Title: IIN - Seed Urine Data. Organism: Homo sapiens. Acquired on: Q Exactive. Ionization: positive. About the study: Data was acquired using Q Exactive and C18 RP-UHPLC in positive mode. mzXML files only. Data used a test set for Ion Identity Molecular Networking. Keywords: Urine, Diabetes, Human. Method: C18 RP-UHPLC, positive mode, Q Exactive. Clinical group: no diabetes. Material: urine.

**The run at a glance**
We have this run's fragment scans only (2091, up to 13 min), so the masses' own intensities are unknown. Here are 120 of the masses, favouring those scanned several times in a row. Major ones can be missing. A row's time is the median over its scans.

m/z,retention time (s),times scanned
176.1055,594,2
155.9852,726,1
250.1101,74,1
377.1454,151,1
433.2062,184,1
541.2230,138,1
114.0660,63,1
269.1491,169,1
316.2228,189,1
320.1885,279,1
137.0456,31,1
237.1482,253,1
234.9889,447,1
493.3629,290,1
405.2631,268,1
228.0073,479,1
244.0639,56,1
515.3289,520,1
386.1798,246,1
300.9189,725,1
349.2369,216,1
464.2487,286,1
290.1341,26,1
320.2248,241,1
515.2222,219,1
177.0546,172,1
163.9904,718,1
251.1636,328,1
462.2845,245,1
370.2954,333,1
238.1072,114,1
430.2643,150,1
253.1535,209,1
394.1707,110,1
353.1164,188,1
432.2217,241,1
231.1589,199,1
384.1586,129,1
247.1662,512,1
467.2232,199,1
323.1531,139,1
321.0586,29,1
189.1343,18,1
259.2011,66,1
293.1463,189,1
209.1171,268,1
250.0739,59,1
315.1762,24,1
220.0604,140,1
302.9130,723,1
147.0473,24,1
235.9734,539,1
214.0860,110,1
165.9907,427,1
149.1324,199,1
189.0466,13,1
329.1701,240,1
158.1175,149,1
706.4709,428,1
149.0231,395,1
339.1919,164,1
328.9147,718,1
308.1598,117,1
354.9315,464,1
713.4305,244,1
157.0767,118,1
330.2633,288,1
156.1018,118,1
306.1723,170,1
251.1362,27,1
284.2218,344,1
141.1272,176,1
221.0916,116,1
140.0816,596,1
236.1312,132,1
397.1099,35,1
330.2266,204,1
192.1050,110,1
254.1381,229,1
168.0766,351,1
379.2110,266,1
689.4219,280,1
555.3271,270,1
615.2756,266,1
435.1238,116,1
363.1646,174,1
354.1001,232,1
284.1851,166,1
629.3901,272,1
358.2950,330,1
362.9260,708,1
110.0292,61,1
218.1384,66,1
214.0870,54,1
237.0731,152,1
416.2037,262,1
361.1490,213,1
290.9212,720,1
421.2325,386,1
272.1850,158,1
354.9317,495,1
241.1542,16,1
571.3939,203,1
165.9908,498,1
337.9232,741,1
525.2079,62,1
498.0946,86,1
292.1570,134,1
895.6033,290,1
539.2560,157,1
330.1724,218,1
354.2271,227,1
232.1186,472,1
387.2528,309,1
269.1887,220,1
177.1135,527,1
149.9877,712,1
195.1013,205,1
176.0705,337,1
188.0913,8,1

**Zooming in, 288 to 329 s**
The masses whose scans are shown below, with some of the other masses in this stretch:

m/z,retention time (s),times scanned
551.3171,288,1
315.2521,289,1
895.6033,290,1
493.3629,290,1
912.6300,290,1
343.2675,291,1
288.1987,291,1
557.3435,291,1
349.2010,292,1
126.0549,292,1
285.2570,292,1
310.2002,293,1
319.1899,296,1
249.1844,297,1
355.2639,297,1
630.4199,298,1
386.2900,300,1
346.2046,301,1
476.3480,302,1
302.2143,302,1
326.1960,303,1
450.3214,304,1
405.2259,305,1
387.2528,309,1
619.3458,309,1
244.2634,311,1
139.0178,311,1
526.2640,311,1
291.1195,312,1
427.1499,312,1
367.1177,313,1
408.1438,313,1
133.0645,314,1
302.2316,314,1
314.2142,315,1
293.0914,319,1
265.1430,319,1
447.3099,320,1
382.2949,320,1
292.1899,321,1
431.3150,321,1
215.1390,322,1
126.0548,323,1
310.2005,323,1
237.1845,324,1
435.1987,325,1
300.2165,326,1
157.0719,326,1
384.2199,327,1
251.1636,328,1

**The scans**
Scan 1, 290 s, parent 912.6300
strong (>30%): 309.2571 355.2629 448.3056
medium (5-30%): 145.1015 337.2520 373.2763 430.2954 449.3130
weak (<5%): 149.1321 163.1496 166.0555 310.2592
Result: Ion C52H86N3O10+, likely [2M+NH4]+ of C26H41NO5; structure open. Likely class: Steroids and steroid derivatives. Another ion of the same compound would help confirm this.
Fragment ions: 145.1015 C11H13+; 309.2571 C23H33+; 337.2520 C24H33O+; 355.2629 C24H35O2+; 430.2954 C26H40NO4+; 448.3056 C26H42NO5+; 449.3130 C26H43NO5+•

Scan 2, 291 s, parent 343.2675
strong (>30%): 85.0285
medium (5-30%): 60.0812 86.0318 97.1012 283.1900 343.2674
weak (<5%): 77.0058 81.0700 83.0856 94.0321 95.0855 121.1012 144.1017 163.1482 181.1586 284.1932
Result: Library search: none. No confident formula. By mass alone: 97.1012 C7H13+, 85.0285 C4H5O2+, 60.0812 C3H10N+. Commonly read as 85.0285 (the acylcarnitine marker), though other structures fit.

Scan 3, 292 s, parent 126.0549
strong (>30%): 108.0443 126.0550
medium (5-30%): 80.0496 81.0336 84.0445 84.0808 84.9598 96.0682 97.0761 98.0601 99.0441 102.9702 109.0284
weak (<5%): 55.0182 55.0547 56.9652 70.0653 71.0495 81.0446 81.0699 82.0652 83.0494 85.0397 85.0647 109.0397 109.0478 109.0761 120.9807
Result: Ion C6H8NO2+, likely [M+H]+ of C6H7NO2; structure open.
Fragment ions: 71.0495 C4H7O+ (loss of C2HNO); 80.0496 C5H6N+ (loss of CH2O2); 81.0336 C5H5O+ (loss of CH3NO); 84.0445 C4H6NO+ (loss of C2H2O); 98.0601 C5H8NO+ (loss of CO); 99.0441 C5H7O2+ (loss of HCN); 108.0443 C6H6NO+ (loss of H2O); 109.0284 C6H5O2+ (loss of NH3); 126.0550 precursor

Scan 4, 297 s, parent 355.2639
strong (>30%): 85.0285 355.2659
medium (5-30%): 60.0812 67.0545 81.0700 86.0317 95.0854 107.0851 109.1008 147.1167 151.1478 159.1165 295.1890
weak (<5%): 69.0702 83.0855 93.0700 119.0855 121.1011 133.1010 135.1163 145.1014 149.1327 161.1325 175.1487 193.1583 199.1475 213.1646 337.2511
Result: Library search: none. No confident formula. By mass alone: 159.1165 C12H15+, 151.1478 C11H19+, 147.1167 C11H15+, 109.1008 C8H13+, 107.0851 C8H11+, 95.0854 C7H11+, 85.0285 C4H5O2+, 81.0700 C6H9+, 67.0545 C5H7+, 60.0812 C3H10N+. Commonly read as 85.0285 (the acylcarnitine marker), though other structures fit.

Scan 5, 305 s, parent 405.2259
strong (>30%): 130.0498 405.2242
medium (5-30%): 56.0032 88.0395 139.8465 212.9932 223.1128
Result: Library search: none. No confident formula. By mass alone: 130.0498 C5H8NO3+, 88.0395 C3H6NO2+.

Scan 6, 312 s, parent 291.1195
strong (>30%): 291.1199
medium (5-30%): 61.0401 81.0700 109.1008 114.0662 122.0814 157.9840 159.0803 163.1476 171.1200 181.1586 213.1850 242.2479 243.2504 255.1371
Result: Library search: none. No confident formula. By mass alone: 163.1476 C12H19+, 122.0814 C4H12NO3+, 114.0662 C4H8N3O+, 109.1008 C8H13+, 81.0700 C6H9+.

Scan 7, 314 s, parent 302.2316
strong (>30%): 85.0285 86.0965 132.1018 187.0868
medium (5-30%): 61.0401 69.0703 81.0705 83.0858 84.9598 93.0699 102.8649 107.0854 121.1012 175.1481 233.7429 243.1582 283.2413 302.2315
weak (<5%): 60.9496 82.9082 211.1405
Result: Composition C16H32NO4+; not identified further.
Fragment ions: 69.0703 C5H9+; 81.0705 C6H9+; 83.0858 C6H11+; 85.0285 C4H5O2+; 86.0965 C5H12N+; 93.0699 C7H9+; 107.0854 C8H11+; 121.1012 C9H13+; 132.1018 C6H14NO2+; 175.1481 C13H19+; 243.1582 C13H23O4+ (loss of C3H9N); 302.2315 precursor

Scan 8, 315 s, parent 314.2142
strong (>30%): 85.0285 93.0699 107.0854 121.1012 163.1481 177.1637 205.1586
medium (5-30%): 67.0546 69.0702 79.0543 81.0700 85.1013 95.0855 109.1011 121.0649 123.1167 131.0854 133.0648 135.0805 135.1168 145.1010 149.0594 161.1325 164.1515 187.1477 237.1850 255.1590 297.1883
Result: Ion formula probably C17H32NO2S+.
Fragment ions: 67.0546 C5H7+; 69.0702 C5H9+; 79.0543 C6H7+; 81.0700 C6H9+; 85.0285 C4H5O2+; 85.1013 C6H13+; 93.0699 C7H9+; 95.0855 C7H11+; 107.0854 C8H11+; 109.1011 C8H13+; 121.0649 C8H9O+; 121.1012 C9H13+; 123.1167 C9H15+; 131.0854 C10H11+; 133.0648 C9H9O+; 135.0805 C9H11O+; 135.1168 C10H15+; 145.1010 C11H13+; 149.0594 C9H9O2+; 161.1325 C12H17+; 163.1481 C12H19+; 177.1637 C13H21+; 187.1477 C14H19+; 205.1586 C14H21O+; 237.1850 C15H25O2+ (loss of C2H7NS); 297.1883 C17H29O2S+ (loss of NH3)

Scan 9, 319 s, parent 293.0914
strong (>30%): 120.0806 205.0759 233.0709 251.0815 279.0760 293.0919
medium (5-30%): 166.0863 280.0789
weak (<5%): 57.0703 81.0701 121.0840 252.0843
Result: Ion C17H13N2O3+, likely [M+H]+ of C17H12N2O3; structure open.
Chance of each structure for C17H12N2O3 [M+H]+: methyl 1-(furan-3-yl)-9H-pyrido[3,4-b]indole-3-carboxylate, COC(=O)c1cc2c([nH]c3ccccc32)c(-c2ccoc2)n1 (38%); methyl 1-(furan-2-yl)-9H-pyrido[3,4-b]indole-3-carboxylate, COC(=O)c1cc2c([nH]c3ccccc32)c(-c2ccco2)n1 (21%); other (41%)
Fragment ions: 205.0759 C14H9N2+ (loss of C3H4O3); 233.0709 C15H9N2O+ (loss of C2H4O2); 251.0815 C15H11N2O2+ (loss of C2H2O); 279.0760 C16H11N2O3+ (loss of CH2); 293.0919 precursor

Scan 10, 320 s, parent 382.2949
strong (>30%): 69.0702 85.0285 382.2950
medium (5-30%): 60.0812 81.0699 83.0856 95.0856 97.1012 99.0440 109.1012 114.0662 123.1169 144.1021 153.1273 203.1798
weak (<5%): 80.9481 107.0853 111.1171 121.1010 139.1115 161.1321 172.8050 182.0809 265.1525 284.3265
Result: Composition C22H40NO4+; not identified further.
Fragment ions: 60.0812 C3H10N+; 69.0702 C5H9+; 81.0699 C6H9+; 83.0856 C6H11+; 85.0285 C4H5O2+; 95.0856 C7H11+; 97.1012 C7H13+; 99.0440 C5H7O2+; 109.1012 C8H13+; 121.1010 C9H13+; 123.1169 C9H15+; 139.1115 C9H15O+; 144.1021 C7H14NO2+; 153.1273 C10H17O+; 161.1321 C12H17+; 203.1798 C15H23+; 382.2950 precursor

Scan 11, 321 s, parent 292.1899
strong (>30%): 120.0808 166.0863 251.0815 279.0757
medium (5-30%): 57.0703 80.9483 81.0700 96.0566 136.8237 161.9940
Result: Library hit: Phe-C8:0; C17H25NO3; [M+H]+; CCCCCCCC(=O)NC(Cc1ccccc1)C(=O)O.
Fragment ions: 57.0703 C4H9+ (piece *CCCC); 81.0700 C6H9+; 120.0808 C8H10N+ phenylalanine immonium; 166.0863 C9H12NO2+ (piece *NC(Cc1ccccc1)C(=O)O)

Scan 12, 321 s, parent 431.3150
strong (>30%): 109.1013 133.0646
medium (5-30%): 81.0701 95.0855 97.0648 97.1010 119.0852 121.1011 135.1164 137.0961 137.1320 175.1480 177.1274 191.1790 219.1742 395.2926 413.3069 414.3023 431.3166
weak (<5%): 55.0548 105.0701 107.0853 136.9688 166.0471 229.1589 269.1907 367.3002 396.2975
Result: Composition C27H43O4+; not identified further.
Fragment ions: 55.0548 C4H7+; 81.0701 C6H9+; 95.0855 C7H11+; 97.0648 C6H9O+; 97.1010 C7H13+; 105.0701 C8H9+; 107.0853 C8H11+; 109.1013 C8H13+; 119.0852 C9H11+; 121.1011 C9H13+; 133.0646 C9H9O+; 135.1164 C10H15+; 137.0961 C9H13O+; 137.1320 C10H17+; 175.1480 C13H19+; 177.1274 C12H17O+; 191.1790 C14H23+; 219.1742 C15H23O+; 229.1589 C16H21O+; 269.1907 C19H25O+; 367.3002 C26H39O+ (loss of CH2O2 + H2O); 395.2926 C27H39O2+ (loss of 2 H2O); 431.3166 precursor

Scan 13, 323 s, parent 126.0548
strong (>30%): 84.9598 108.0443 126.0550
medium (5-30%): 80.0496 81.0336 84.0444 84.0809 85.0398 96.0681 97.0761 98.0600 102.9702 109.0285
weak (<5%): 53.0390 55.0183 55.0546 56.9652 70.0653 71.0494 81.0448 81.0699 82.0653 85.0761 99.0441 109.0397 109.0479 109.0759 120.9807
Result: Ion C6H8NO2+, likely [M+H]+ of C6H7NO2; structure open.
Fragment ions: 55.0183 C3H3O+ (loss of C3H5NO); 71.0494 C4H7O+ (loss of C2HNO); 80.0496 C5H6N+ (loss of CH2O2); 81.0336 C5H5O+ (loss of CH3NO); 82.0653 C5H8N+ (loss of CO2); 84.0444 C4H6NO+ (loss of C2H2O); 98.0600 C5H8NO+ (loss of CO); 99.0441 C5H7O2+ (loss of HCN); 108.0443 C6H6NO+ (loss of H2O); 109.0285 C6H5O2+ (loss of NH3); 126.0550 precursor

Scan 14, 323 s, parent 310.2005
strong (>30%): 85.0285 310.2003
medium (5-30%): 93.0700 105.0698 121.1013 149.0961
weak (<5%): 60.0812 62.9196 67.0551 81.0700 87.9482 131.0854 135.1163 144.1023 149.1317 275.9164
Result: Composition C17H28NO4+; not identified further. Likely class: Fatty Acyls.
Fragment ions: 85.0285 C4H5O2+; 93.0700 C7H9+; 105.0698 C8H9+; 121.1013 C9H13+; 149.0961 C10H13O+; 310.2003 precursor

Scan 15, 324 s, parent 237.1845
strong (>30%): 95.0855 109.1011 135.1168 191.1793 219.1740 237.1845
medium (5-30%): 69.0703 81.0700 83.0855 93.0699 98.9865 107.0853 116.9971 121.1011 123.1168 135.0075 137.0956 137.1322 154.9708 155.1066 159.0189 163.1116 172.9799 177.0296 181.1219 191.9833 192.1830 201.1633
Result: Ion C15H25O2+, likely [M+H]+ of C15H24O2; structure open.
Chance of each structure for C15H24O2 [M+H]+: farnesoic acid, CC(C)=CCCC(C)=CCCC(C)=CC(=O)O (26%); Sanghuanglin, C=C1CCCC(C)(C)C1CCC(C)=CC(=O)O (6%); 3,5,6,10-tetramethylundeca-2,4,9-trienoic acid, CC(C)=CCCC(C)C(C)=CC(C)=CC(=O)O (4%); other (64%)
Fragment ions: 69.0703 C5H9+; 81.0700 C6H9+; 83.0855 C6H11+; 93.0699 C7H9+; 95.0855 C7H11+; 107.0853 C8H11+; 109.1011 C8H13+; 121.1011 C9H13+; 123.1168 C9H15+; 135.1168 C10H15+; 137.0956 C9H13O+; 137.1322 C10H17+; 155.1066 C9H15O2+ (loss of C6H10); 163.1116 C11H15O+ (loss of C4H10O); 181.1219 C11H17O2+ (loss of C4H8); 191.1793 C14H23+ (loss of CH2O2); 201.1633 C15H21+ (loss of 2 H2O); 219.1740 C15H23O+ (loss of H2O); 237.1845 precursor

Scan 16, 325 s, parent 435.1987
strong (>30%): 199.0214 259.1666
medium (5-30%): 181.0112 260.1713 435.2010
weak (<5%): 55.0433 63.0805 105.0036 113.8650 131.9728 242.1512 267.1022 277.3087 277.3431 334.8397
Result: Ion C21H32NaO8+, likely [M+Na]+ of C21H32O8; structure open.
Fragment ions: 181.0112 C6H6NaO5+; 199.0214 C6H8NaO6+; 259.1666 C15H24NaO2+; 435.2010 precursor

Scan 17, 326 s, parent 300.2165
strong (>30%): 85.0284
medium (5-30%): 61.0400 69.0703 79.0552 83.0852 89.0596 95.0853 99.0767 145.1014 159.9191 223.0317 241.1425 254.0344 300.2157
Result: Ion formula probably C16H30NO4+. Likely class: Fatty Acyls.
Fragment ions: 69.0703 C5H9+; 83.0852 C6H11+; 85.0284 C4H5O2+; 95.0853 C7H11+; 145.1014 C11H13+; 241.1425 C13H21O4+ (loss of C3H9N); 300.2157 precursor

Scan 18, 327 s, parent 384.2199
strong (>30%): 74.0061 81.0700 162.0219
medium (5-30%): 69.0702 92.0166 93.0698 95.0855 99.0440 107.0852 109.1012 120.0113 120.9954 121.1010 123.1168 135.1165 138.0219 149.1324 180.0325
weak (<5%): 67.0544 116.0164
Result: Composition C20H34NO4S+; not identified further.
Fragment ions: 67.0544 C5H7+; 69.0702 C5H9+; 74.0061 C2H4NS+; 81.0700 C6H9+; 92.0166 C2H6NOS+; 93.0698 C7H9+; 95.0855 C7H11+; 99.0440 C5H7O2+; 107.0852 C8H11+; 109.1012 C8H13+; 120.0113 C3H6NO2S+; 120.9954 C3H5O3S+; 121.1010 C9H13+; 123.1168 C9H15+; 135.1165 C10H15+; 138.0219 C3H8NO3S+; 149.1324 C11H17+; 162.0219 C5H8NO3S+; 180.0325 C5H10NO4S+

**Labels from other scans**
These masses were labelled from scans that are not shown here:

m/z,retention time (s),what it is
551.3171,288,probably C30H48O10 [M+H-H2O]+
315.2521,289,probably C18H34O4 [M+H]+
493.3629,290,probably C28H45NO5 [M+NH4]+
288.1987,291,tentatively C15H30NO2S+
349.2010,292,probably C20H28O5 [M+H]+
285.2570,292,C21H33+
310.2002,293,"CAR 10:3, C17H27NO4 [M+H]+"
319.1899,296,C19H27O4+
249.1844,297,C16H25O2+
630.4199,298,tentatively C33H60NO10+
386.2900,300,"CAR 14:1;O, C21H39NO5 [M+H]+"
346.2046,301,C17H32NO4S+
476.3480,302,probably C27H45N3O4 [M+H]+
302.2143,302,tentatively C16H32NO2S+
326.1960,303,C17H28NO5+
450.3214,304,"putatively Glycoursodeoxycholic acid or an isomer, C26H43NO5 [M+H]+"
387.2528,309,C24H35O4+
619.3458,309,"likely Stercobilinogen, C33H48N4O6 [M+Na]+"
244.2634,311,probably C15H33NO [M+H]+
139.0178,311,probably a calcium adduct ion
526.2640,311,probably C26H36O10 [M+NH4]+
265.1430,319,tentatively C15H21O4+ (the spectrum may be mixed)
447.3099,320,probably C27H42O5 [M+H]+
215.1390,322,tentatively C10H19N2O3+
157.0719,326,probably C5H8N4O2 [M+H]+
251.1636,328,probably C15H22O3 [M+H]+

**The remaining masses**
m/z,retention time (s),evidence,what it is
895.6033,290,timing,probably [2M+H]+ of the molecule that gives 912.6300 (C26H41NO5)
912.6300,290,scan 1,probably C26H41NO5 [2M+NH4]+
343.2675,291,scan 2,unknown
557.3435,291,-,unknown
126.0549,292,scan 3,probably C6H7NO2 [M+H]+
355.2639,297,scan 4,unknown
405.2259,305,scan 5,unknown
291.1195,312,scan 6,unknown
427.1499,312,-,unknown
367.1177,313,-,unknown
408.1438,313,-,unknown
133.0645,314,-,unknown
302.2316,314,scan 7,C16H32NO4+
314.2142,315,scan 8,tentatively C17H32NO2S+
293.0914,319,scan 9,probably C17H12N2O3 [M+H]+
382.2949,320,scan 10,C22H40NO4+
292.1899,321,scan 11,"putatively Phe-C8:0, C17H25NO3 [M+H]+"
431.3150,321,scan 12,C27H43O4+
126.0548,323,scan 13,probably C6H7NO2 [M+H]+
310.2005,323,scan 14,C17H28NO4+
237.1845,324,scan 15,probably C15H24O2 [M+H]+
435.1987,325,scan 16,probably C21H32O8 [M+Na]+
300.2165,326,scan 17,tentatively C16H30NO4+
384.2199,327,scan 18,C20H34NO4S+

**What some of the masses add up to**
- At 290 s, 2 masses probably come from one molecule, C26H41NO5: 912.6300 [2M+NH4]+ and 895.6033 [2M+H]+.